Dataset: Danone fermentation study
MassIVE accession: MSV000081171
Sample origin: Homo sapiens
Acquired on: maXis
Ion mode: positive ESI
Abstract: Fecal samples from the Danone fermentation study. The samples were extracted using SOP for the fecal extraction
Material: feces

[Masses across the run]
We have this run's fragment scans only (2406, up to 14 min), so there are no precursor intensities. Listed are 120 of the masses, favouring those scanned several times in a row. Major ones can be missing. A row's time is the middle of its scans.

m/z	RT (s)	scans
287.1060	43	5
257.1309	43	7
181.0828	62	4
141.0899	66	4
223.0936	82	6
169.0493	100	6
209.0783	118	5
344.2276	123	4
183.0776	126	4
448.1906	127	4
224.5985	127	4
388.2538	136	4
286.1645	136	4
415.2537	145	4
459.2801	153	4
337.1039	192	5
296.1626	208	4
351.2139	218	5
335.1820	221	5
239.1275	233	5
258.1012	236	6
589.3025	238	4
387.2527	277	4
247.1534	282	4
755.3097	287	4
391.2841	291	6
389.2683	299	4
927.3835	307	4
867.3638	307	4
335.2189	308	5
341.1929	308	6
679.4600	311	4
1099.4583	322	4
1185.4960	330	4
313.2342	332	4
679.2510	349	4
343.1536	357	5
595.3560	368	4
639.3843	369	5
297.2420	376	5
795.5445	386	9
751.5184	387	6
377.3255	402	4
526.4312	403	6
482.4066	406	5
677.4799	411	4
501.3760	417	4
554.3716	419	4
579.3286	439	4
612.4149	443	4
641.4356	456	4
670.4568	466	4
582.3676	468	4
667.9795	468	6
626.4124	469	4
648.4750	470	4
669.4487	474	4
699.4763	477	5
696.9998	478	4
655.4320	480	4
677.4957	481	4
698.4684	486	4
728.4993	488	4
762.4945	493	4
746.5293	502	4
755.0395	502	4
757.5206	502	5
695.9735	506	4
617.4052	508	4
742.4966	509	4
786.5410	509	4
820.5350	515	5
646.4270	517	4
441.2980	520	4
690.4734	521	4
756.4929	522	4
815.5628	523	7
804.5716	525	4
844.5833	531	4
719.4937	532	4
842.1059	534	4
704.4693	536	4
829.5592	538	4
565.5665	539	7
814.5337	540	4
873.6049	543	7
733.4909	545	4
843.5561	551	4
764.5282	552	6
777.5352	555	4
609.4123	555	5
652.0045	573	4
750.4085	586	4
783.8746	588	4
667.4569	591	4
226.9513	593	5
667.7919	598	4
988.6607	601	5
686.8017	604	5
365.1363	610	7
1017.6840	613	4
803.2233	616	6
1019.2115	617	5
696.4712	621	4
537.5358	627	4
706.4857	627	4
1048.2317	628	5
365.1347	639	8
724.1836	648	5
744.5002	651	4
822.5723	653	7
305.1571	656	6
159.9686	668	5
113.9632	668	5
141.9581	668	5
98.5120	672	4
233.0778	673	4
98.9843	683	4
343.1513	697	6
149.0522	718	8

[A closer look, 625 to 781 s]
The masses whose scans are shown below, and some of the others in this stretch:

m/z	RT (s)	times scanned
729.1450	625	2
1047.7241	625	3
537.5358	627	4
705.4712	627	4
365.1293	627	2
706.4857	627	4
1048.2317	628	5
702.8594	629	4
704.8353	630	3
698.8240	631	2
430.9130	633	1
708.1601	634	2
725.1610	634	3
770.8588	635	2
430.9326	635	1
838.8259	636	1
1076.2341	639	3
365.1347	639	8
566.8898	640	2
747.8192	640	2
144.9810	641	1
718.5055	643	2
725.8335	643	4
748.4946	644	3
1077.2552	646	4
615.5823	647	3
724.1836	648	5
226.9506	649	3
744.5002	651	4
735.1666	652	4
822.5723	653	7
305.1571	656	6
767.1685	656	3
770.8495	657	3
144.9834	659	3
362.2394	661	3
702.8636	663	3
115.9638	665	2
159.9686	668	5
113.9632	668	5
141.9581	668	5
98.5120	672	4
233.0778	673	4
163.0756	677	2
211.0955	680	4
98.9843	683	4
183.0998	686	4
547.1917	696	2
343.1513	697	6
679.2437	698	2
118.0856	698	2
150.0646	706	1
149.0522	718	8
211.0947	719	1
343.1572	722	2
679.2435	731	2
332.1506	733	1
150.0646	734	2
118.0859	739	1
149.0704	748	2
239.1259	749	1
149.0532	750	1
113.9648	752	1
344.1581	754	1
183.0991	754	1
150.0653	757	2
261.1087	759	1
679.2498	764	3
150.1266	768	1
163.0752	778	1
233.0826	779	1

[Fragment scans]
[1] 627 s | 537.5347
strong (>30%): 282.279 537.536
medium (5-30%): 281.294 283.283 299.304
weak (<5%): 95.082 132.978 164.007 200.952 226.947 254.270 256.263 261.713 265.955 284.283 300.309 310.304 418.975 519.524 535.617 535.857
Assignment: Tentatively N-[2-(hexadecanoylamino)ethyl]hexadecanamide, CCCCCCCCCCCCCCCC(=O)NCCNC(=O)CCCCCCCCCCCCCCC or a related isomer (C34H68N2O2, [M+H]+). Class: Fatty Acyls.
Annotated peaks: 281.294: C18H37N2+; 282.279: C18H36NO+; 299.304: C18H39N2O+; 537.536: C34H69N2O2+ precursor

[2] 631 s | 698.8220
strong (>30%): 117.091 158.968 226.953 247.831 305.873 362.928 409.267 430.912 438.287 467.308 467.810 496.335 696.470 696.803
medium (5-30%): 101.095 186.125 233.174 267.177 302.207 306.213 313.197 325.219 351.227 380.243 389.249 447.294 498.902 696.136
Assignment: By mass alone: 117.091 C6H13O2+. No formula scored well. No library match.

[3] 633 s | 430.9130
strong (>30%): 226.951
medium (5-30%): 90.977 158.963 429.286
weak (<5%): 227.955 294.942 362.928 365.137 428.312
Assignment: Likely salt cluster ion.

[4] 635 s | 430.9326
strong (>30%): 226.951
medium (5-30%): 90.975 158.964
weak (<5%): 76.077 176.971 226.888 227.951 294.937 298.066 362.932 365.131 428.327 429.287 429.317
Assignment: Likely inorganic or metal-containing ion.

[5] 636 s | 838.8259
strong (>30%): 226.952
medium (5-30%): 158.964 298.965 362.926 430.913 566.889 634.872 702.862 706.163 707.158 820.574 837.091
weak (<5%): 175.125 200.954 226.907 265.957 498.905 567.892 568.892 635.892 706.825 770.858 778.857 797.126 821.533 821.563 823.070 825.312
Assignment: Reads as salt cluster ion (C9H8O17F12P2Na7+). This scan alone may not settle the call.

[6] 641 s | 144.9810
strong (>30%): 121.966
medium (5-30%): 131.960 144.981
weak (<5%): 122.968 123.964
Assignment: Likely inorganic or metal-containing ion.

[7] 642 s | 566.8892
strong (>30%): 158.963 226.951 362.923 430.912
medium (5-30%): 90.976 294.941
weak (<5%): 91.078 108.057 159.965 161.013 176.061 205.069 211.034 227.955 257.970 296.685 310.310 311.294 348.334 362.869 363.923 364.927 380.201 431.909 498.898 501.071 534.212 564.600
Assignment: Likely salt cluster ion.

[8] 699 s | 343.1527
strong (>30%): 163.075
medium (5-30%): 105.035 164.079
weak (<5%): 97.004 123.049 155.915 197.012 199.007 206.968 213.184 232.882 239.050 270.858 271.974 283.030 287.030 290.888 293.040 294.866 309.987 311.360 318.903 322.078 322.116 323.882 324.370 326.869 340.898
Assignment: Tentatively Di(propylene glycol) dibenzoate, CC(COCC(C)OC(=O)c1ccccc1)OC(=O)c1ccccc1 or a related isomer (C20H22O5, [M+H]+). This scan alone may not settle the call.
Chance of each structure for C20H22O5 [M+H]+: 0.46 Di(propylene glycol) dibenzoate, CC(COCC(C)OC(=O)c1ccccc1)OC(=O)c1ccccc1; 0.05 2-(2-benzoyloxypropoxy)propyl benzoate, CC(COC(=O)c1ccccc1)OCC(C)OC(=O)c1ccccc1; 0.04 3-(3-benzoyloxypropoxy)propyl benzoate, O=C(OCCCOCCCOC(=O)c1ccccc1)c1ccccc1; 0.45 not listed
Annotated peaks: 163.075: C10H11O2+

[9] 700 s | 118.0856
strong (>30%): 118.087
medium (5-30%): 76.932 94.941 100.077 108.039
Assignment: Best ion formula, uncertain: C5H12NO2+.

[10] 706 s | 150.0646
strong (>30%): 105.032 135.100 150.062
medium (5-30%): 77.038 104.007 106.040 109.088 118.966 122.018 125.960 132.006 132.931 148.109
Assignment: By mass alone: 106.040 C5H4N3+, 77.038 C6H5+. No formula scored well. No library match.

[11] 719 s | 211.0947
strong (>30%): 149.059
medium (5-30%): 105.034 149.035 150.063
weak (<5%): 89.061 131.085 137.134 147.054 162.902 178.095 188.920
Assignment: Best ion formula, uncertain: C9H16NaO4+. This scan alone may not settle the call.

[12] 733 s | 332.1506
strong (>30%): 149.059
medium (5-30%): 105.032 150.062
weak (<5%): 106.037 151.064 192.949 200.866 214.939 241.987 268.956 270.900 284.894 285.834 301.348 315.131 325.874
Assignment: Likely Diethylene glycol dibenzoate, O=C(OCCOCCOC(=O)c1ccccc1)c1ccccc1 (C18H18O5, [M+NH4]+). This scan alone may not settle the call.
Chance of each structure for C18H18O5 [M+NH4]+: 0.84 Diethylene glycol dibenzoate, O=C(OCCOCCOC(=O)c1ccccc1)c1ccccc1; 0.16 not listed
Annotated peaks: 105.032: C7H5O+ benzoyl; 149.059: C9H9O2+

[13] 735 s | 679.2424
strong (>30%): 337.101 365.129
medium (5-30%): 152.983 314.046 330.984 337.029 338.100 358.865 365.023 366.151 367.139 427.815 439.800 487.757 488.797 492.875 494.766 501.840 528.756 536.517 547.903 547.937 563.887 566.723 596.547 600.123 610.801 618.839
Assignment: Ion C35H35N8O5S+, likely [M+H]+ of C35H34N8O5S; structure open.
Chance of each structure for C35H34N8O5S [M+H]+: 0.21 [C-]#[N+]C(=Cc1cc2c(s1)-c1ccc(N(C)CCOC(=O)NCc3ccc(COc4nc(N)nc5nc[nH]c45)cc3)cc1C2(C)C)C(=O)OC; 0.10 COC(=O)C(C#N)=Cc1cc2c(s1)-c1ccc(N(C)CCOC(=O)NCc3ccc(COc4nc(N)nc5nc[nH]c45)cc3)cc1C2(C)C; 0.69 not listed

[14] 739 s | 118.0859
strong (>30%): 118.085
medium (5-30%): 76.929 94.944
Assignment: Best ion formula, uncertain: C5H12NO2+. This scan alone may not settle the call.

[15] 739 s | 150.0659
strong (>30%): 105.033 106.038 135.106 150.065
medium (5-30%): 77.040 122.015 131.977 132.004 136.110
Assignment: The ion is C7H8N3O+. This scan alone may not settle the call.

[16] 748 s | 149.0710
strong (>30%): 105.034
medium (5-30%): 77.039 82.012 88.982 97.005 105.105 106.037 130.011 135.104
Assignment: The ion is C8H9N2O+. This scan alone may not settle the call.
Annotated peaks: 77.039: C6H5+ loss of C2H4N2O; 105.034: C7H5O+ loss of CH4N2

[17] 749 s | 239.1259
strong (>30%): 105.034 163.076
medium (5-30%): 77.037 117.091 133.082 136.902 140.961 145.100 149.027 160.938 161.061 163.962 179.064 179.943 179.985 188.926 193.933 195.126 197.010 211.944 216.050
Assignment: By mass alone: 145.100 C11H13+, 117.091 C6H13O2+. No formula scored well. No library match.

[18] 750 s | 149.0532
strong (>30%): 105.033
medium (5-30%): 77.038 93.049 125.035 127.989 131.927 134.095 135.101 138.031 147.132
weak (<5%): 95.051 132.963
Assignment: No formula scored well. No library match.

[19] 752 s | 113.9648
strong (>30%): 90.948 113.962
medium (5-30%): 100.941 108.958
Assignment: Reads as iron adduct ion (FeC2H4NO+).

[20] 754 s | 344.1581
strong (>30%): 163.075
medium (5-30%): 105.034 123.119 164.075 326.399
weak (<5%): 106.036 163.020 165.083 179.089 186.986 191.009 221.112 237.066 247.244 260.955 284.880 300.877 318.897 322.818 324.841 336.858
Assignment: Tentatively Di(propylene glycol) dibenzoate, CC(COCC(C)OC(=O)c1ccccc1)OC(=O)c1ccccc1 or a related isomer (C20H22O5, [M+H]+). What was isolated is the M+1 isotope of that ion.

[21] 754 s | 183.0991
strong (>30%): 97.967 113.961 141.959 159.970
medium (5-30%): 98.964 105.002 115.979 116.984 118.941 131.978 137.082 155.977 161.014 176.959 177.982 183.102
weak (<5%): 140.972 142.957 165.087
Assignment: Likely inorganic or metal-containing ion.

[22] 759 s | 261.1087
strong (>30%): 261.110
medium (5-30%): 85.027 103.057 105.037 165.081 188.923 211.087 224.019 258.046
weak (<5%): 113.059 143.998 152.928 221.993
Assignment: The ion is C13H18NaO4+. This ion alone may not settle the call.

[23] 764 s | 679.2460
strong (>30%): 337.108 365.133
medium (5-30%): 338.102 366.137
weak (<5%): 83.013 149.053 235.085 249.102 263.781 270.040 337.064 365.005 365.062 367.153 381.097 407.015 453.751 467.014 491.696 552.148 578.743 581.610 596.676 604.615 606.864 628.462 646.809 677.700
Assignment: Ion C35H35N8O5S+, likely [M+H]+ of C35H34N8O5S; structure open. This scan alone may not settle the call.
Chance of each structure for C35H34N8O5S [M+H]+: 0.21 [C-]#[N+]C(=Cc1cc2c(s1)-c1ccc(N(C)CCOC(=O)NCc3ccc(COc4nc(N)nc5nc[nH]c45)cc3)cc1C2(C)C)C(=O)OC; 0.10 COC(=O)C(C#N)=Cc1cc2c(s1)-c1ccc(N(C)CCOC(=O)NCc3ccc(COc4nc(N)nc5nc[nH]c45)cc3)cc1C2(C)C; 0.69 not listed
Annotated peaks: 552.148: C33H22N5O2S+

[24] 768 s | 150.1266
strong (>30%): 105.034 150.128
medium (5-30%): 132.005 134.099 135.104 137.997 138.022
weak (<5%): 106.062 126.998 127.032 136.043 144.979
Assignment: Best ion formula, uncertain: C10H16N+.

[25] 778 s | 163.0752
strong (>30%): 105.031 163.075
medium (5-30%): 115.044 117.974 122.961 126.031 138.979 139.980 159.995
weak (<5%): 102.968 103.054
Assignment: Ion C10H11O2+, likely [M+H]+ of C10H10O2; structure open.

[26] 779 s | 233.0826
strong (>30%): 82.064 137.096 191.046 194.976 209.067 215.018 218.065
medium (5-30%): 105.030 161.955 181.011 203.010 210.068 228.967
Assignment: By mass alone: 137.096 C9H13O+. No formula scored well. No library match.

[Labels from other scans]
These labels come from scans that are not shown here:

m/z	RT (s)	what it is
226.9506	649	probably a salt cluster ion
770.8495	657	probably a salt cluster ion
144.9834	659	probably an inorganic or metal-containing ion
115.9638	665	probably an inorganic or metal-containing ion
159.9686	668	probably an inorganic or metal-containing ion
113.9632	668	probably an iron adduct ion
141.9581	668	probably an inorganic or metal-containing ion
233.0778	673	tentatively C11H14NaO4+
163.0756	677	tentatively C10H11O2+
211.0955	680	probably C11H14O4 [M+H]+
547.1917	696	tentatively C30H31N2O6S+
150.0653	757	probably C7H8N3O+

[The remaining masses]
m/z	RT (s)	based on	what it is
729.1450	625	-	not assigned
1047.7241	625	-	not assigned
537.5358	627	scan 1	tentatively N-[2-(hexadecanoylamino)ethyl]hexadecanamide or an isomer, C34H68N2O2 [M+H]+, usually a lab contaminant
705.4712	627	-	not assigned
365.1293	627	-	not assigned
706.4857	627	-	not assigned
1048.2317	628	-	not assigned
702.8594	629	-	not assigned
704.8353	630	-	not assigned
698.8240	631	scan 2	not assigned
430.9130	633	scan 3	probably a salt cluster ion
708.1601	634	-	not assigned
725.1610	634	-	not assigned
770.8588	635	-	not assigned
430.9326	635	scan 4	probably an inorganic or metal-containing ion
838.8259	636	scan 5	probably a salt cluster ion
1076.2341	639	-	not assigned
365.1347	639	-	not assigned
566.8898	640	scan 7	probably a salt cluster ion
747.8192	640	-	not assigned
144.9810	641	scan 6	probably an inorganic or metal-containing ion
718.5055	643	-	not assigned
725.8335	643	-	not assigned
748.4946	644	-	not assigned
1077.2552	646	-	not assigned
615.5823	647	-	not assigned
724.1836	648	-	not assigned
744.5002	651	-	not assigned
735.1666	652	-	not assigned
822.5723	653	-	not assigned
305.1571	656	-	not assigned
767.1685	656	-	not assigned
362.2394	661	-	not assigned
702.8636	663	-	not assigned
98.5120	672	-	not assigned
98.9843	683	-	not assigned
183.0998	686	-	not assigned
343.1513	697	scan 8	tentatively Di(propylene glycol) dibenzoate or an isomer, C20H22O5 [M+H]+, usually a lab contaminant
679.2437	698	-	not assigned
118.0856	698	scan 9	tentatively C5H12NO2+
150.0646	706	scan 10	not assigned
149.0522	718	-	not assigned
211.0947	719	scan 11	tentatively C9H16NaO4+
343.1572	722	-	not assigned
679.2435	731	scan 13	probably C35H34N8O5S [M+H]+
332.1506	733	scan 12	likely Diethylene glycol dibenzoate, C18H18O5 [M+NH4]+, usually a lab contaminant
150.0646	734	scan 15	probably C7H8N3O+
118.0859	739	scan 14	tentatively C5H12NO2+
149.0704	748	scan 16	probably C8H9N2O+
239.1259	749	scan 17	not assigned
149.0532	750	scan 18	not assigned
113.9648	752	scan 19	probably an iron adduct ion
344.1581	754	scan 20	perhaps an isotope peak of C20H23O5+
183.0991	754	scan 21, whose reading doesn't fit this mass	not assigned
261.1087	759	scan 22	probably C13H18NaO4+
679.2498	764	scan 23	probably C35H34N8O5S [M+H]+
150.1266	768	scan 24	tentatively C10H16N+
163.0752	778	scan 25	probably C10H10O2 [M+H]+
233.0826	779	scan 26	not assigned